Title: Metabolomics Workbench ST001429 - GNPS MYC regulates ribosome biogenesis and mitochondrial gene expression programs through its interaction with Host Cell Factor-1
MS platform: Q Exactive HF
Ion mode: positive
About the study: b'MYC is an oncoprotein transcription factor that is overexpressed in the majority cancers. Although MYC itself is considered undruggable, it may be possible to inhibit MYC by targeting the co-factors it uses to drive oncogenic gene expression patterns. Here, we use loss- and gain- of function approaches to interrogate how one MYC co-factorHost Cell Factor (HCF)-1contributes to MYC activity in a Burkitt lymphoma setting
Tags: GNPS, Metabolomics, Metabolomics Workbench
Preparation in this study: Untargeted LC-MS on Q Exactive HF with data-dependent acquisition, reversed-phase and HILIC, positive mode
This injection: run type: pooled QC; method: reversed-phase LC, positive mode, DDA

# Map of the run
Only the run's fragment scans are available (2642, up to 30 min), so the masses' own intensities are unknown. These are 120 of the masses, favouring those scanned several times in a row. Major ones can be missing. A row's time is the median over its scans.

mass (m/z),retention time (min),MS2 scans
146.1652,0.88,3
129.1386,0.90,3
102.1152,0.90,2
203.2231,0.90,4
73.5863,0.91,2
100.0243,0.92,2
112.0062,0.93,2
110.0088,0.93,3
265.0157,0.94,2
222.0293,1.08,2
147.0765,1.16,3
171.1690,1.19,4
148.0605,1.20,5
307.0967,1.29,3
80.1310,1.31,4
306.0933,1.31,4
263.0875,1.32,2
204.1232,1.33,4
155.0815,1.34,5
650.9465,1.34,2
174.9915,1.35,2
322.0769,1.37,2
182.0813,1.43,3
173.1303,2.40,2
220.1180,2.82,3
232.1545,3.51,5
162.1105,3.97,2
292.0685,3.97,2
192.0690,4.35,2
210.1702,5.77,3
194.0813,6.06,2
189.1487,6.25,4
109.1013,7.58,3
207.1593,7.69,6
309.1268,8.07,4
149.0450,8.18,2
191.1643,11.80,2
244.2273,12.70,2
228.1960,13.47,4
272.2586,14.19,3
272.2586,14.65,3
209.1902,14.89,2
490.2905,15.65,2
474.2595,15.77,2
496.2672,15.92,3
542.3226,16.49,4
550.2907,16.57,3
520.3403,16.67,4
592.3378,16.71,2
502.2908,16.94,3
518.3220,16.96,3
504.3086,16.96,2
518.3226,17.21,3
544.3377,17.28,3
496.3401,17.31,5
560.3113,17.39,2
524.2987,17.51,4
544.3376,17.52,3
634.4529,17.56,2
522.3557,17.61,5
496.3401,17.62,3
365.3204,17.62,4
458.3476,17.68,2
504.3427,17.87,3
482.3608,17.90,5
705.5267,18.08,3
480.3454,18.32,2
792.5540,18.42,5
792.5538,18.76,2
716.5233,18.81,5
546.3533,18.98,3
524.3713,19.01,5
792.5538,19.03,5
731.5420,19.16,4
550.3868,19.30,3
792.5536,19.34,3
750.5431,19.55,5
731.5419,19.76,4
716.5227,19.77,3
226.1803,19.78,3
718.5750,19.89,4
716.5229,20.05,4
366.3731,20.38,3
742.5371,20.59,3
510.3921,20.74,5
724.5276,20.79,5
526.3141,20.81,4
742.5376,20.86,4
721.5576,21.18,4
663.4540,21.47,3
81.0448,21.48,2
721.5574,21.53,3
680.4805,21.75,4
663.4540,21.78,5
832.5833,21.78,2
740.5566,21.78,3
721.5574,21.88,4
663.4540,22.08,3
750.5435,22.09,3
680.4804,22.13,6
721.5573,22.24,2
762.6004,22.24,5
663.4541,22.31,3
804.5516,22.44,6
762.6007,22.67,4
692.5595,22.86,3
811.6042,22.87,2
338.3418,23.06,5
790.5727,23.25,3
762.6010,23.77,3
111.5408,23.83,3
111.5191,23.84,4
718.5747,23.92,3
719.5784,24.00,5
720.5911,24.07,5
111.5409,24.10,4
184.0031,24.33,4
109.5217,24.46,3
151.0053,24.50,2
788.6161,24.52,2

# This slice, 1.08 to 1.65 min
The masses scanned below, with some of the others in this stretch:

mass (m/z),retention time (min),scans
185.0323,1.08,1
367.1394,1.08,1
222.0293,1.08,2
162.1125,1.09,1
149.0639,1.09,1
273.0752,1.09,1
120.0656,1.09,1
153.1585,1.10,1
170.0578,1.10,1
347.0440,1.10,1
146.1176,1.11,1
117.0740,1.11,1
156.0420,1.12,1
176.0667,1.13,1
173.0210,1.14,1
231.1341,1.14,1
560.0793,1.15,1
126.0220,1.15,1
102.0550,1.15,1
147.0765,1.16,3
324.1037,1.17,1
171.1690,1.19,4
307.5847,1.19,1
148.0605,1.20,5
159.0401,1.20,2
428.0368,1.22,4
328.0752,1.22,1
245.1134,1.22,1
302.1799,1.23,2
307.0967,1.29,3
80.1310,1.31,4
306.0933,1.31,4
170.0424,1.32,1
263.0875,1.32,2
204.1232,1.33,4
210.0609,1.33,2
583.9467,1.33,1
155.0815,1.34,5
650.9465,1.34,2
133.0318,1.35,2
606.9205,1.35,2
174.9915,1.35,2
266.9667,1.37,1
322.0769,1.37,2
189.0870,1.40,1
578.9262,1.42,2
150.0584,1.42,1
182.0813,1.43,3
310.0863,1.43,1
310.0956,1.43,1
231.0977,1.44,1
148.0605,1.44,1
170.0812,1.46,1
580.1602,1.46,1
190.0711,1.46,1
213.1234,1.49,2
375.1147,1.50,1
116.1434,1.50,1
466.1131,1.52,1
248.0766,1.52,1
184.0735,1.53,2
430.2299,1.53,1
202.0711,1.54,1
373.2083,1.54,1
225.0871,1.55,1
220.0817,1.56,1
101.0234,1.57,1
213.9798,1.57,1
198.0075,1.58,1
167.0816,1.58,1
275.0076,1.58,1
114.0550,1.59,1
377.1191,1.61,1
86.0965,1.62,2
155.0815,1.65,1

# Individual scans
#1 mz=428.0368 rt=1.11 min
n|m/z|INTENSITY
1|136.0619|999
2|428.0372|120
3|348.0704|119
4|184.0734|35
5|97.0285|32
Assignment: Tentatively Adenosine 5'-diphosphate, Nc1ncnc2c1ncn2C1OC(COP(=O)(O)OP(=O)(O)O)C(O)C1O (C10H15N5O10P2, [M+H]+). Estimated probability 0.69. Likely class: Purine nucleotides.
Ranked candidates for C10H15N5O10P2 [M+H]+:
- Adenosine 5'-diphosphate, Nc1ncnc2c1ncn2C1OC(COP(=O)(O)OP(=O)(O)O)C(O)C1O 69%
- Adenosine 3',5'-diphosphate, Nc1ncnc2c1ncn2C1OC(COP(=O)(O)O)C(OP(=O)(O)O)C1O 5%
- something else 26%
Peak assignments:
- 136.0619 C5H6N5+
- 348.0704 C10H15N5O7P+ (loss of HPO3)
- 428.0372 C10H16N5O10P2+ (precursor)

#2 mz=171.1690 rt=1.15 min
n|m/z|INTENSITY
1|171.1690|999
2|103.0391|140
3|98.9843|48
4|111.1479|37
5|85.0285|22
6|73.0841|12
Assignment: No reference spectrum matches. No confident formula. Losses from the precursor: C2H4O2 to 111.1479.

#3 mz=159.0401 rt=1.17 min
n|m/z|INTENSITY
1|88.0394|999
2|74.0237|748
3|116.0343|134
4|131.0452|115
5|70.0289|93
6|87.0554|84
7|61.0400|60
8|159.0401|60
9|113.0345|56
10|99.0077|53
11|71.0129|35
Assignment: Dihydroorotic acid, C5H6N2O4, [M+H]+, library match (level 2). SMILES O=C1CC(C(=O)O)NC(=O)N1. (Organic acids and derivatives > Carboxylic acids and derivatives).
Peak assignments:
- 70.0289 C3H4NO+ (loss of C2H3NO3)
- 71.0129 C3H3O2+ (loss of C2H4N2O2)
- 74.0237 C2H4NO2+ (loss of C3H3NO2)
- 87.0554 C3H7N2O+ (loss of C2O3)
- 88.0394 C3H6NO2+ (loss of C2HNO2)
- 99.0077 C4H3O3+ (loss of CH4N2O)
- 113.0345 C4H5N2O2+ (loss of CH2O2)
- 116.0343 C4H6NO3+ (loss of HNCO)
- 131.0452 C4H7N2O3+ (loss of CO)
- 159.0401 C5H7N2O4+ (precursor)

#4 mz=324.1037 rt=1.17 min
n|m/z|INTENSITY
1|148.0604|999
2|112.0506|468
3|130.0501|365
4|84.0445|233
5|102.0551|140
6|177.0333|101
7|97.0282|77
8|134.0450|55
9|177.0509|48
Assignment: The ion is C10H18N3O9+. This ion alone may not settle the call. Estimated probability 0.91.
Peak assignments:
- 84.0445 C4H6NO+
- 97.0282 C5H5O2+
- 102.0551 C4H8NO2+
- 112.0506 C4H6N3O+
- 130.0501 C5H8NO3+ (loss of C5H10N2O6)
- 134.0450 C4H8NO4+ (loss of C6H10N2O5)
- 148.0604 C5H10NO4+ (loss of C5H8N2O5)
- 177.0509 C5H9N2O5+ (loss of C5H9NO4)

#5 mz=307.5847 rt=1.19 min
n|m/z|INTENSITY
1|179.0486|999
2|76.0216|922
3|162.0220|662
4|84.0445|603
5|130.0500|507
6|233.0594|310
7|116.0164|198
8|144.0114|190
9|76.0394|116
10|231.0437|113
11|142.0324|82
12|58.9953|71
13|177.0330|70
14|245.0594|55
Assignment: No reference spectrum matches. No confident formula. Fragments with one fitting formula: 84.0445 C4H6NO+, 76.0394 C2H6NO2+. Possible markers: 84.0445 (glutamate or glutamine fragment).

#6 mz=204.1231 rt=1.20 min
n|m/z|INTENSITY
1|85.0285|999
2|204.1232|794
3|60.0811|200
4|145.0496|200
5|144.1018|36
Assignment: The ion is C9H18NO4+. Estimated probability 1.00. Likely class: Carboxylic acids and derivatives.
Peak assignments:
- 60.0811 C3H10N+ (loss of C6H8O4)
- 85.0285 C4H5O2+ (loss of C5H13NO2)
- 145.0496 C6H9O4+ (loss of C3H9N)
- 204.1232 C9H18NO4+ (precursor)

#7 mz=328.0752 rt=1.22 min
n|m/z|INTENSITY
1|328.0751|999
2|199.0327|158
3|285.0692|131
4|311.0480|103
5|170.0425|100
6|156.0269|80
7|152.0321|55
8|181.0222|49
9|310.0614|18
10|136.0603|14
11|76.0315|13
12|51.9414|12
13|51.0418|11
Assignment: The ion is C10H15N3NaO8+. Estimated probability 1.00.
Peak assignments:
- 136.0603 C4H10NO4+ (loss of C6H5N2NaO4)
- 152.0321 C5H7NNaO3+ (loss of C5H8N2O5)
- 156.0269 C4H7NNaO4+ (loss of C6H8N2O4)
- 170.0425 C5H9NNaO4+ (loss of C5H6N2O4)
- 181.0222 C5H6N2NaO4+ (loss of C5H9NO4)
- 199.0327 C5H8N2NaO5+ (loss of C5H7NO3)
- 285.0692 C9H14N2NaO7+ (loss of HNCO)
- 311.0480 C10H12N2NaO8+ (loss of NH3)
- 328.0751 C10H15N3NaO8+ (precursor)

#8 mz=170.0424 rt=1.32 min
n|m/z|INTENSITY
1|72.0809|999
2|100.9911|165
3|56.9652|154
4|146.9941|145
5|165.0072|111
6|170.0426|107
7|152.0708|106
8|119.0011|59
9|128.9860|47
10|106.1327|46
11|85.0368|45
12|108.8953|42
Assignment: Tentative composition C5H9NNaO4+. This ion alone may not settle the call. Much of the strong signal is not assigned to this ion.

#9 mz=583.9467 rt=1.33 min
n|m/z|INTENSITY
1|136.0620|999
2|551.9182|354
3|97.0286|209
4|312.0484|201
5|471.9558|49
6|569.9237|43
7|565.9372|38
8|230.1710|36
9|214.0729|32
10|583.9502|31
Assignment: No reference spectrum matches. No confident formula. Fragments with one fitting formula: 136.0620 C5H6N5+, 97.0286 C5H5O2+. Possible markers: 136.0620 (protonated adenine).

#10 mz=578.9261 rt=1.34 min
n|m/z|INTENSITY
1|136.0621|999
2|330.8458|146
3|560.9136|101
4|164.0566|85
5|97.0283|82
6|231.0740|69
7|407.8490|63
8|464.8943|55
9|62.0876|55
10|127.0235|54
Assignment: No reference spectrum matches. No confident formula. Fragments with one fitting formula: 164.0566 C6H6N5O+, 136.0621 C5H6N5+, 97.0283 C5H5O2+. Possible markers: 136.0621 (protonated adenine).

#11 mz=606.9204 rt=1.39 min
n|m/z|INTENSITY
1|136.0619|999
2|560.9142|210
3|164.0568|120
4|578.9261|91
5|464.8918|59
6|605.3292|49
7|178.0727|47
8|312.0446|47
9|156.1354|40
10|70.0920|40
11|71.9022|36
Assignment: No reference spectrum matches. No confident formula. Losses from the precursor: CH2O2 to 560.9142. Fragments with one fitting formula: 164.0568 C6H6N5O+, 136.0619 C5H6N5+. Possible markers: 136.0619 (protonated adenine).

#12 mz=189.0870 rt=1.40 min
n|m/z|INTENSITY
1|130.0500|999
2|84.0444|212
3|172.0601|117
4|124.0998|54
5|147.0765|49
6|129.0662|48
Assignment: C7H12N2O4, seen as [M+H]+. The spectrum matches Aceglutamide, CC(O)=NC(CCC(=N)O)C(=O)O (MSI level 2). Belongs to Organic acids and derivatives > Carboxylic acids and derivatives.
Peak assignments:
- 84.0444 C4H6NO+ (loss of C3H7NO3)
- 129.0662 C5H9N2O2+ (loss of C2H4O2)
- 130.0500 C5H8NO3+ (loss of C2H5NO)
- 147.0765 C5H11N2O3+ (loss of C2H2O)
- 172.0601 C7H10NO4+ (loss of NH3)

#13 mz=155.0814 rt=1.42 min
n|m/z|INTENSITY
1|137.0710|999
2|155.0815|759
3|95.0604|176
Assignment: C7H11N2O2+; most likely C7H10N2O2 as [M+H]+. No structure assigned. Estimated probability 1.00.
Peak assignments:
- 95.0604 C5H7N2+ (loss of C2H4O2)
- 137.0710 C7H9N2O+ (loss of H2O)
- 155.0815 C7H11N2O2+ (precursor)

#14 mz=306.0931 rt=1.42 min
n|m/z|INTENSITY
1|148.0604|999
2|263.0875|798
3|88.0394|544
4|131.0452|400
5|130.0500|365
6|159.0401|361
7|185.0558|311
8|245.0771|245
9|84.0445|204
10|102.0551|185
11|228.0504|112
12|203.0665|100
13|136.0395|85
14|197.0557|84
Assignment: C10H16N3O8+; most likely C10H15N3O8 as [M+H]+. No structure assigned. Estimated probability 1.00. Likely class: Carboxylic acids and derivatives.
Ranked candidates for C10H15N3O8 [M+H]+:
- NC(=O)NC(CC(=O)O)C(=O)NC(CCC(=O)O)C(=O)O (in silico) 23%
- something else 77%
Peak assignments:
- 84.0445 C4H6NO+
- 88.0394 C3H6NO2+
- 102.0551 C4H8NO2+
- 130.0500 C5H8NO3+ (loss of C5H8N2O5)
- 131.0452 C4H7N2O3+ (loss of C6H9NO5)
- 136.0395 C7H6NO2+ (loss of C3H10N2O6)
- 148.0604 C5H10NO4+ (loss of C5H6N2O4)
- 159.0401 C5H7N2O4+ (loss of C5H9NO4)
- 185.0558 C7H9N2O4+ (loss of C3H7NO4)
- 197.0557 C8H9N2O4+ (loss of C2H7NO4)
- 203.0665 C7H11N2O5+ (loss of C3H5NO3)
- 228.0504 C9H10NO6+ (loss of CH6N2O2)
- 245.0771 C9H13N2O6+ (loss of CH3NO2)
- 263.0875 C9H15N2O7+ (loss of HNCO)

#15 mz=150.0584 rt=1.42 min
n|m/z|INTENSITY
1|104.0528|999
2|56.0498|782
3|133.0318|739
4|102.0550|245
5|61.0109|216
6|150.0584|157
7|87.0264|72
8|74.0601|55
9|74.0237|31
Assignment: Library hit: Methionine; C5H11NO2S; [M+H]+; CSCCC(N)C(=O)O.
Peak assignments:
- 56.0498 C3H6N+ (loss of C2H6O2S)
- 61.0109 C2H5S+ (loss of C3H7NO2)
- 74.0237 C2H4NO2+ (loss of C3H8S)
- 74.0601 C3H8NO+ (loss of C2H4OS)
- 87.0264 C4H7S+ (loss of CH5NO2)
- 102.0550 C4H8NO2+ (loss of CH4S)
- 104.0528 C4H10NS+ (loss of CH2O2)
- 133.0318 C5H9O2S+ (loss of NH3)
- 150.0584 C5H12NO2S+ (precursor)

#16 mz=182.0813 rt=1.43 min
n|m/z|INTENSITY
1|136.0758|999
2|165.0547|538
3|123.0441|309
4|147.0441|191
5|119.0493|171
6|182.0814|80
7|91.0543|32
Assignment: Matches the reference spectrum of Tyrosine. Formula C9H11NO3, ion [M+H]+, structure NC(Cc1ccc(O)cc1)C(=O)O.
Peak assignments:
- 91.0543 C7H7+ (loss of C2H5NO3)
- 119.0493 C8H7O+ (loss of CH5NO2)
- 123.0441 C7H7O2+ (loss of C2H5NO)
- 136.0758 C8H10NO+ (loss of CH2O2)
- 147.0441 C9H7O2+ (loss of H2O + NH3)
- 165.0547 C9H9O3+ (loss of NH3)
- 182.0814 C9H12NO3+ (precursor)

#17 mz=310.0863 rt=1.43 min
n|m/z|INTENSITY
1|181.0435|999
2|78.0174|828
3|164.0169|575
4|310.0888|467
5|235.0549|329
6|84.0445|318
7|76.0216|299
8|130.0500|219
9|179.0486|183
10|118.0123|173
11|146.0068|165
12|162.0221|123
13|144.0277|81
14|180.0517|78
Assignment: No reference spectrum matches. No confident formula. Losses from the precursor: C2H5NO2 to 235.0549, C5H7NO3 to 181.0435. Fragments with one fitting formula: 130.0500 C5H8NO3+, 84.0445 C4H6NO+. Possible markers: 84.0445 (glutamate or glutamine fragment).

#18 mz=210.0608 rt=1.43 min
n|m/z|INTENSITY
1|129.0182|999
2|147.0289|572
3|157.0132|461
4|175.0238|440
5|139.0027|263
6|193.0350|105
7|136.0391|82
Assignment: C6H8O7, seen as [M+NH4]+. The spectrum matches Citric acid, O=C(O)CC(O)(CC(=O)O)C(=O)O (MSI level 2). Compound class: Organic acids and derivatives / Carboxylic acids and derivatives.
Peak assignments:
- 129.0182 C5H5O4+
- 147.0289 C5H7O5+ (loss of CH5NO2)
- 157.0132 C6H5O5+ (loss of 2 H2O + NH3)
- 175.0238 C6H7O6+ (loss of H2O + NH3)
- 193.0350 C6H9O7+ (loss of NH3)

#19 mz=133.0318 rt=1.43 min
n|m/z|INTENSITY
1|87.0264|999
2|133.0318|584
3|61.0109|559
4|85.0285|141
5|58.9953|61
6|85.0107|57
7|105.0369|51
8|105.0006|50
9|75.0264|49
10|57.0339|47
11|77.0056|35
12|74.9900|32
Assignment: Elutes with scan 15, and the two masses fit one molecule, C5H11NO2S, as [M+H]+ there and [M+H-NH3]+ here. That would make the ion C5H9O2S+.
Peak assignments:
- 57.0339 C3H5O+ (loss of C2H4OS)
- 58.9953 C2H3S+ (loss of C3H6O2)
- 61.0109 C2H5S+ (loss of C3H4O2)
- 75.0264 C3H7S+ (loss of C2H2O2)
- 85.0107 C4H5S+ (loss of CH4O2)
- 85.0285 C4H5O2+ (loss of CH4S)
- 87.0264 C4H7S+ (loss of CH2O2)
- 105.0006 C3H5O2S+ (loss of C2H4)
- 105.0369 C4H9OS+ (loss of CO)
- 133.0318 C5H9O2S+ (precursor)

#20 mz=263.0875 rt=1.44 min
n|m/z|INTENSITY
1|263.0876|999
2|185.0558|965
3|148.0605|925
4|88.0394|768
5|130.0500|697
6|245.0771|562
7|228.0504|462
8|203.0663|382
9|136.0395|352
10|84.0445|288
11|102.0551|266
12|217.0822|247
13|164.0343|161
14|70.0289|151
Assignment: The ion is C9H15N2O7+. Estimated probability 1.00. Likely class: Carboxylic acids and derivatives.
Peak assignments:
- 70.0289 C3H4NO+ (loss of C6H11NO6)
- 84.0445 C4H6NO+ (loss of C5H9NO6)
- 88.0394 C3H6NO2+ (loss of C6H9NO5)
- 102.0551 C4H8NO2+ (loss of C5H7NO5)
- 130.0500 C5H8NO3+ (loss of C4H7NO4)
- 136.0395 C7H6NO2+
- 148.0605 C5H10NO4+ (loss of C4H5NO3)
- 164.0343 C8H6NO3+
- 185.0558 C7H9N2O4+ (loss of C2H6O3)
- 203.0663 C7H11N2O5+ (loss of C2H4O2)
- 217.0822 C8H13N2O5+ (loss of CH2O2)
- 228.0504 C9H10NO6+ (loss of H2O + NH3)
- 245.0771 C9H13N2O6+ (loss of H2O)
- 263.0876 C9H15N2O7+ (precursor)

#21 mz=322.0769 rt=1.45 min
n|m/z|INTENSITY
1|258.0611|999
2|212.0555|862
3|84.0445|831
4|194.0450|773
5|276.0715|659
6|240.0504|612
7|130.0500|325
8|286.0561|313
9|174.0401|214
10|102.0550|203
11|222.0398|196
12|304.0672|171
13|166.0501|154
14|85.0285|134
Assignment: C11H16NO10+; most likely C11H15NO10 as [M+H]+. No structure assigned. Estimated probability 0.99. Likely class: Carboxylic acids and derivatives.
Ranked candidates for C11H15NO10 [M+H]+:
- O=C(O)CCC(NC(=O)CC(O)(CC(=O)O)C(=O)O)C(=O)O 37%
- O=C(O)CCC(NC(=O)C(O)(CC(=O)O)CC(=O)O)C(=O)O 11%
- NC(CCC(=O)O)C(=O)OC(CC(=O)O)(CC(=O)O)C(=O)O 6%
- something else 46%
Peak assignments:
- 84.0445 C4H6NO+
- 85.0285 C4H5O2+
- 102.0550 C4H8NO2+
- 130.0500 C5H8NO3+ (loss of C6H8O7)
- 166.0501 C8H8NO3+ (loss of C3H8O7)
- 174.0401 C6H8NO5+ (loss of C5H8O5)
- 194.0450 C9H8NO4+
- 212.0555 C9H10NO5+ (loss of C2H6O5)
- 222.0398 C10H8NO5+
- 240.0504 C10H10NO6+
- 258.0611 C10H12NO7+ (loss of CH2O2 + H2O)
- 276.0715 C10H14NO8+ (loss of CH2O2)
- 286.0561 C11H12NO8+ (loss of 2 H2O)
- 304.0672 C11H14NO9+ (loss of H2O)

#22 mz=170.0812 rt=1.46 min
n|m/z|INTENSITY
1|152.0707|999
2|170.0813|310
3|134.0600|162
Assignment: Likely pyridoxine, Cc1ncc(CO)c(CO)c1O (C8H11NO3, [M+H]+). Estimated probability 0.90. Likely class: Pyridines and derivatives.
Ranked candidates for C8H11NO3 [M+H]+:
- pyridoxine, Cc1ncc(CO)c(CO)c1O 90%
- something else 10%
Peak assignments:
- 134.0600 C8H8NO+ (loss of 2 H2O)
- 152.0707 C8H10NO2+ (loss of H2O)
- 170.0813 C8H12NO3+ (precursor)

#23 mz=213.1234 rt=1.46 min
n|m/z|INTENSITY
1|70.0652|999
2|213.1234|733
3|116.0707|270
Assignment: Tentatively Pro-Pro, O=C(O)C1CCCN1C(=O)C1CCCN1 or a related isomer (C10H16N2O3, [M+H]+). Estimated probability 0.68. Likely class: Carboxylic acids and derivatives.
Peak assignments:
- 70.0652 C4H8N+ (loss of C6H9NO3)
- 116.0707 C5H10NO2+ (loss of C5H7NO)
- 213.1234 C10H17N2O3+ (precursor)

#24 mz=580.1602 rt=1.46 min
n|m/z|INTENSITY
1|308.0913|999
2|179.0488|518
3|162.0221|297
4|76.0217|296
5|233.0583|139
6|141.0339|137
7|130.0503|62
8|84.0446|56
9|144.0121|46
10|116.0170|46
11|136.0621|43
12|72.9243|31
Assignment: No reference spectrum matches. Tentative formulas, best first: C25H30N3O11S+, score 0.41. Fragments with one fitting formula: 130.0503 C5H8NO3+, 84.0446 C4H6NO+.

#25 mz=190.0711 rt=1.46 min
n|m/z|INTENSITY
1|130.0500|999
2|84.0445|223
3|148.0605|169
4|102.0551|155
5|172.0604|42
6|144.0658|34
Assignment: Level 2: N-acetyl-dl-glutamic acid | C7H11NO5 | [M+H]+ | O=C(O)CCC(N=C(C)O)C(=O)O. Belongs to Organic acids and derivatives / Carboxylic acids and derivatives.
Peak assignments:
- 84.0445 C4H6NO+ (loss of C3H6O4)
- 102.0551 C4H8NO2+ (loss of C3H4O3)
- 130.0500 C5H8NO3+ (loss of C2H4O2)
- 144.0658 C6H10NO3+ (loss of CH2O2)
- 148.0605 C5H10NO4+ (loss of C2H2O)
- 172.0604 C7H10NO4+ (loss of H2O)

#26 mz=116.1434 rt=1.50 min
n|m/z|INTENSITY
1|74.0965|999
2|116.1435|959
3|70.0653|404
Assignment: C7H18N+; most likely C7H17N as [M+H]+. No structure assigned. Estimated probability 0.83. Likely class: Organonitrogen compounds. A better scan would help confirm this.
Ranked candidates for C7H17N [M+H]+:
- Butylisopropylamine, CCCCNC(C)C 16%
- methanidyl(dipropyl)azanium, [CH2-][NH+](CCC)CCC 3%
- something else 81%
Peak assignments:
- 74.0965 C4H12N+ (loss of C3H6)
- 116.1435 C7H18N+ (precursor)

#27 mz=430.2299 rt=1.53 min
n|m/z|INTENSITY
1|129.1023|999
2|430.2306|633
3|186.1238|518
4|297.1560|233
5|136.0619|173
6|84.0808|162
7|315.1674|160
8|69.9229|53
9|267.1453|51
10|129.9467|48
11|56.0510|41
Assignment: C18H32N5O7+; most likely C18H31N5O7 as [M+H]+. No structure assigned. Estimated probability 0.91.
Ranked candidates for C18H31N5O7 [M+H]+:
- NCCCCC(NC(=O)CNC(=O)C(N)CCC(=O)O)C(=O)N1CCCC1C(=O)O (in silico) 7%
- NCCCCC(N)C(=O)NCC(=O)NC(CCC(=O)O)C(=O)N1CCCC1C(=O)O (in silico) 3%
- something else 90%
Peak assignments:
- 84.0808 C5H10N+
- 129.1023 C6H13N2O+
- 136.0619 C5H6N5+
- 186.1238 C8H16N3O2+
- 267.1453 C12H19N4O3+ (loss of C6H13NO4)
- 297.1560 C13H21N4O4+ (loss of C5H11NO3)
- 315.1674 C13H23N4O5+ (loss of C5H9NO2)
- 430.2306 C18H32N5O7+ (precursor)

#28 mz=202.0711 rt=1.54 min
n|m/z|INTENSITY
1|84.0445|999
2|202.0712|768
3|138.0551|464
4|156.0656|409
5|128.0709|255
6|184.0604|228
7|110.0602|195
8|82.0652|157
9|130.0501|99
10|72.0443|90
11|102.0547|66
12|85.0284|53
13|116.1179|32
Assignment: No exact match. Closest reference: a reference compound, CC(NC(CCC(=O)O)C(=O)O)C(=O)O ([M+H]+ 220.0816), shifted by -18.0106 (-H2O). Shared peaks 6, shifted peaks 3. That gives C8H12NO5+. Treat the relationship as a lead only.
Peak assignments:
- 72.0443 C3H6NO+ (loss of C5H6O4)
- 82.0652 C5H8N+ (loss of C3H4O5)
- 84.0445 C4H6NO+ (loss of C4H6O4)
- 85.0284 C4H5O2+ (loss of C4H7NO3)
- 102.0547 C4H8NO2+ (loss of C4H4O3)
- 110.0602 C6H8NO+ (loss of C2H4O4)
- 128.0709 C6H10NO2+ (loss of C2H2O3)
- 138.0551 C7H8NO2+ (loss of CH2O2 + H2O)
- 156.0656 C7H10NO3+ (loss of CH2O2)
- 184.0604 C8H10NO4+ (loss of H2O)
- 202.0712 C8H12NO5+ (precursor)

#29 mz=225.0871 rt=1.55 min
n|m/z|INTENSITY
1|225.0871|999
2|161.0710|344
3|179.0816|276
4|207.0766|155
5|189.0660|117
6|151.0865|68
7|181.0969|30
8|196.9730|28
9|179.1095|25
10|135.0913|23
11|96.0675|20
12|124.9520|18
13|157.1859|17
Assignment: C10H13N2O4+; most likely C10H12N2O4 as [M+H]+. No structure assigned. Estimated probability 0.88.
Ranked candidates for C10H12N2O4 [M+H]+:
- 3-[5-(2-carboxyethyl)pyrazin-2-yl]propanoic acid, O=C(O)CCc1cnc(CCC(=O)O)cn1 22%
- something else 78%
Peak assignments:
- 135.0913 C8H11N2+ (loss of C2H2O4)
- 151.0865 C8H11N2O+ (loss of C2H2O3)
- 161.0710 C9H9N2O+ (loss of CH2O2 + H2O)
- 179.0816 C9H11N2O2+ (loss of CH2O2)
- 181.0969 C9H13N2O2+ (loss of CO2)
- 189.0660 C10H9N2O2+ (loss of 2 H2O)
- 207.0766 C10H11N2O3+ (loss of H2O)
- 225.0871 C10H13N2O4+ (precursor)

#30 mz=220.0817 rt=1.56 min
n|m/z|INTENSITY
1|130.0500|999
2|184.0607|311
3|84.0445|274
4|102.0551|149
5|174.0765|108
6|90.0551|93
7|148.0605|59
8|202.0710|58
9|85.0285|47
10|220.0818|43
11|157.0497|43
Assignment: C8H14NO6+; most likely C8H13NO6 as [M+H]+. No structure assigned. Estimated probability 1.00. Likely class: Carboxylic acids and derivatives.
Ranked candidates for C8H13NO6 [M+H]+:
- N-lactoylglutamic acid, CC(O)C(=O)NC(CCC(=O)O)C(=O)O 49%
- something else 51%
Peak assignments:
- 84.0445 C4H6NO+ (loss of C4H8O5)
- 85.0285 C4H5O2+ (loss of C4H9NO4)
- 90.0551 C3H8NO2+ (loss of C5H6O4)
- 102.0551 C4H8NO2+ (loss of C4H6O4)
- 130.0500 C5H8NO3+ (loss of C3H6O3)
- 148.0605 C5H10NO4+ (loss of C3H4O2)
- 157.0497 C7H9O4+ (loss of CH5NO2)
- 174.0765 C7H12NO4+ (loss of CH2O2)
- 184.0607 C8H10NO4+ (loss of 2 H2O)
- 202.0710 C8H12NO5+ (loss of H2O)
- 220.0818 C8H14NO6+ (precursor)

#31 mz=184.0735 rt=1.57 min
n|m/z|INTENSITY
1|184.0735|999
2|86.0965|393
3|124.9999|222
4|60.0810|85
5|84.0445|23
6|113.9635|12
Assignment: Putatively Phosphocholine (C5H15NO4P, [M]+): C[N+](C)(C)CCOP(=O)(O)O. Belongs to Organic nitrogen compounds / Organonitrogen compounds.
Peak assignments:
- 60.0810 C3H10N+ protonated trimethylamine
- 86.0965 C5H12N+ (loss of H3PO4)
- 124.9999 C2H6O4P+ (loss of C3H9N)
- 184.0735 C5H15NO4P+ (precursor)

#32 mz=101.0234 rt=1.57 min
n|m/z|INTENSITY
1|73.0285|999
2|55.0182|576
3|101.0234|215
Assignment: The ion is C4H5O3+. Estimated probability 1.00.
Peak assignments:
- 55.0182 C3H3O+ (loss of CH2O2)
- 73.0285 C3H5O2+ (loss of CO)
- 101.0234 C4H5O3+ (precursor)

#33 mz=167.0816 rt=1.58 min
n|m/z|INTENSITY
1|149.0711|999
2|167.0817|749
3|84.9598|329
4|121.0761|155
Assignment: C8H11N2O2+; most likely C8H10N2O2 as [M+H]+. No structure assigned. Estimated probability 0.98.
Peak assignments:
- 121.0761 C7H9N2+ (loss of CH2O2)
- 149.0711 C8H9N2O+ (loss of H2O)
- 167.0817 C8H11N2O2+ (precursor)

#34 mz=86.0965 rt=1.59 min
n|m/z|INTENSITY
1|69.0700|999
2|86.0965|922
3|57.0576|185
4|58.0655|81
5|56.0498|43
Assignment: The ion is C5H12N+. May be an in-source fragment. Estimated probability 1.00.
Peak assignments:
- 56.0498 C3H6N+ (loss of C2H6)
- 58.0655 C3H8N+ (loss of C2H4)
- 69.0700 C5H9+ (loss of NH3)
- 86.0965 C5H12N+ (precursor)

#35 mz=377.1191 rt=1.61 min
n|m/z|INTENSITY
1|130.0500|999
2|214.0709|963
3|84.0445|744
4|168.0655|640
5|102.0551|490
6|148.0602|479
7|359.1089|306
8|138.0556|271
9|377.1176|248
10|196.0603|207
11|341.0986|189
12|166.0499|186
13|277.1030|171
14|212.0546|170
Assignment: C14H21N2O10+; most likely C14H20N2O10 as [M+H]+. No structure assigned. Estimated probability 0.99. Likely class: Carboxylic acids and derivatives.
Ranked candidates for C14H20N2O10 [M+H]+:
- O=C(O)CCC(=O)NC(CCC(=O)NC(CCC(=O)O)C(=O)O)C(=O)O (in silico) 19%
- O=C(O)CCC(NC(=O)CCC(=O)NC(CCC(=O)O)C(=O)O)C(=O)O 7%
- something else 74%
Peak assignments:
- 84.0445 C4H6NO+
- 102.0551 C4H8NO2+
- 130.0500 C5H8NO3+
- 138.0556 C7H8NO2+
- 148.0602 C5H10NO4+
- 166.0499 C8H8NO3+
- 168.0655 C8H10NO3+
- 196.0603 C9H10NO4+ (loss of C5H11NO6)
- 212.0546 C9H10NO5+ (loss of C5H11NO5)
- 214.0709 C9H12NO5+ (loss of C5H9NO5)
- 277.1030 C10H17N2O7+ (loss of C4H4O3)
- 341.0986 C14H17N2O8+ (loss of 2 H2O)
- 359.1089 C14H19N2O9+ (loss of H2O)
- 377.1176 C14H21N2O10+ (precursor)

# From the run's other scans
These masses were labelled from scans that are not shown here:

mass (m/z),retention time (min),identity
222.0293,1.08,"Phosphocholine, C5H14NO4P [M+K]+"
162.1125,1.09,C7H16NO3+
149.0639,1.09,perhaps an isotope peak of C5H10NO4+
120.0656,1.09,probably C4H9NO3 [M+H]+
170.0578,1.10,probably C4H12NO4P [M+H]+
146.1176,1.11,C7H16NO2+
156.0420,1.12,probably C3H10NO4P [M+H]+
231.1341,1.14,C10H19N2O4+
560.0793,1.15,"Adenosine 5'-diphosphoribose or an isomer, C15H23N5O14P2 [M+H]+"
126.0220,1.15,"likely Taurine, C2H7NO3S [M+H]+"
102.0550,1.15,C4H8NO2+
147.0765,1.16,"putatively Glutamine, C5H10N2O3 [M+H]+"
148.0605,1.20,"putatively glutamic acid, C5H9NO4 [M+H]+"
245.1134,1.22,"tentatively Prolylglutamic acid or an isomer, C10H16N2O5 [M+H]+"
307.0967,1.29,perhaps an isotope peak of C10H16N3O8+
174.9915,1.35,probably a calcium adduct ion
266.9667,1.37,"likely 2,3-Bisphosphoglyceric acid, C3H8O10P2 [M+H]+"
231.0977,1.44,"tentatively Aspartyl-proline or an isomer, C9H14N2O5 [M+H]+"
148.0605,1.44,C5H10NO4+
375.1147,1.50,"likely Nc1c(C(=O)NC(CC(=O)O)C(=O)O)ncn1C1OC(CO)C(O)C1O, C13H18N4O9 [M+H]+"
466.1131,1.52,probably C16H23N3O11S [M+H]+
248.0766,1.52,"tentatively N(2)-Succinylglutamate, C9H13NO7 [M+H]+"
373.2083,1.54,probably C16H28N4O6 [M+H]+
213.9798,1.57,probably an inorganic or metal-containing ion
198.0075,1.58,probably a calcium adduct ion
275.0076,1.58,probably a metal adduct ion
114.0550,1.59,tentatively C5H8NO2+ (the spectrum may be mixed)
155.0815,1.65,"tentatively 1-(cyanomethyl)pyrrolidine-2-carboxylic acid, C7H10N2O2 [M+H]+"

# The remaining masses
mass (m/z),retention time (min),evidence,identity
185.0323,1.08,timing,probably [M+K]+ of the molecule that gives 147.0765 (putatively Glutamine)
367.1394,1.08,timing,probably [2M+H]+ of the molecule that gives 222.0293 (Phosphocholine)
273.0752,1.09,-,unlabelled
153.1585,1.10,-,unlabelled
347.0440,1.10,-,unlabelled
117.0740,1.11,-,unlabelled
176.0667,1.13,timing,probably [M+NH4]+ of the molecule that gives 159.0401 (putatively Dihydroorotic acid)
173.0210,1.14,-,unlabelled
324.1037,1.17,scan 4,probably C10H18N3O9+
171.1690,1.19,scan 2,unlabelled
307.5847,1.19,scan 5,unlabelled
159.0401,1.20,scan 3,"putatively Dihydroorotic acid, C5H6N2O4 [M+H]+"
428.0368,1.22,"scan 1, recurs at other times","tentatively Adenosine 5'-diphosphate, C10H15N5O10P2 [M+H]+ (perhaps background, or a peak's tail)"
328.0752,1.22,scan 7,C10H15N3NaO8+
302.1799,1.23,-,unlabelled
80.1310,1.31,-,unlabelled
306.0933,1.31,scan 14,probably C10H15N3O8 [M+H]+
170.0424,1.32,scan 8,tentatively C5H9NNaO4+ (the spectrum may be mixed)
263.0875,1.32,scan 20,C9H15N2O7+
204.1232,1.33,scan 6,C9H18NO4+
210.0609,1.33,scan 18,"putatively Citric acid, C6H8O7 [M+NH4]+"
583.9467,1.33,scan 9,unlabelled
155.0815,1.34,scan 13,probably C7H10N2O2 [M+H]+
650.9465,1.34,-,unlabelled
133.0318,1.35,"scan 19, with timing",probably [M+H-NH3]+ of the molecule that gives 150.0584 (putatively Methionine)
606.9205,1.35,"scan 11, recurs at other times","unlabelled (perhaps background, or a peak's tail)"
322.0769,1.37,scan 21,probably C11H15NO10 [M+H]+
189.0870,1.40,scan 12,"putatively Aceglutamide, C7H12N2O4 [M+H]+"
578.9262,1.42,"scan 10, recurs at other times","unlabelled (perhaps background, or a peak's tail)"
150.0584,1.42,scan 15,"putatively Methionine, C5H11NO2S [M+H]+"
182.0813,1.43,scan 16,"putatively Tyrosine, C9H11NO3 [M+H]+"
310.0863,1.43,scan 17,unlabelled
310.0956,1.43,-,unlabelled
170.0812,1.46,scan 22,"likely pyridoxine, C8H11NO3 [M+H]+"
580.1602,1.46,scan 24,unlabelled
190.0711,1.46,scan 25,"putatively N-acetyl-dl-glutamic acid, C7H11NO5 [M+H]+"
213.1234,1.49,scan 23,"tentatively Pro-Pro or an isomer, C10H16N2O3 [M+H]+"
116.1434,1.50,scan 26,probably C7H17N [M+H]+
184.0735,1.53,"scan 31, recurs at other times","putatively Phosphocholine, C5H15NO4P [M]+ (perhaps background, or a peak's tail)"
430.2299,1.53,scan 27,probably C18H31N5O7 [M+H]+
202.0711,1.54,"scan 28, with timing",probably [M+H-H2O]+ of the molecule that gives 220.0817 (C8H13NO6)
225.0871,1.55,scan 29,probably C10H12N2O4 [M+H]+
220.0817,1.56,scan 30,probably C8H13NO6 [M+H]+
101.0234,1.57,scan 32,C4H5O3+
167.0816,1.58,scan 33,probably C8H10N2O2 [M+H]+
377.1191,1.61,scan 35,probably C14H20N2O10 [M+H]+
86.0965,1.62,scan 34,C5H12N+

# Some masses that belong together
- At 1.08 min, 2 masses probably come from one molecule, Phosphocholine (C5H14NO4P): 222.0293 [M+K]+ and 367.1394 [2M+H]+.
- At 1.16 min, 2 masses probably come from one molecule, putatively Glutamine (C5H10N2O3): 147.0765 [M+H]+ and 185.0323 [M+K]+.
- At 1.20 min, 2 masses probably come from one molecule, putatively Dihydroorotic acid (C5H6N2O4): 159.0401 [M+H]+ and 176.0667 [M+NH4]+.
- At 1.42 min, 2 masses probably come from one molecule, putatively Methionine (C5H11NO2S): 150.0584 [M+H]+ and 133.0318 [M+H-NH3]+.
- At 1.56 min, 2 masses probably come from one molecule, C8H13NO6: 220.0817 [M+H]+ and 202.0711 [M+H-H2O]+.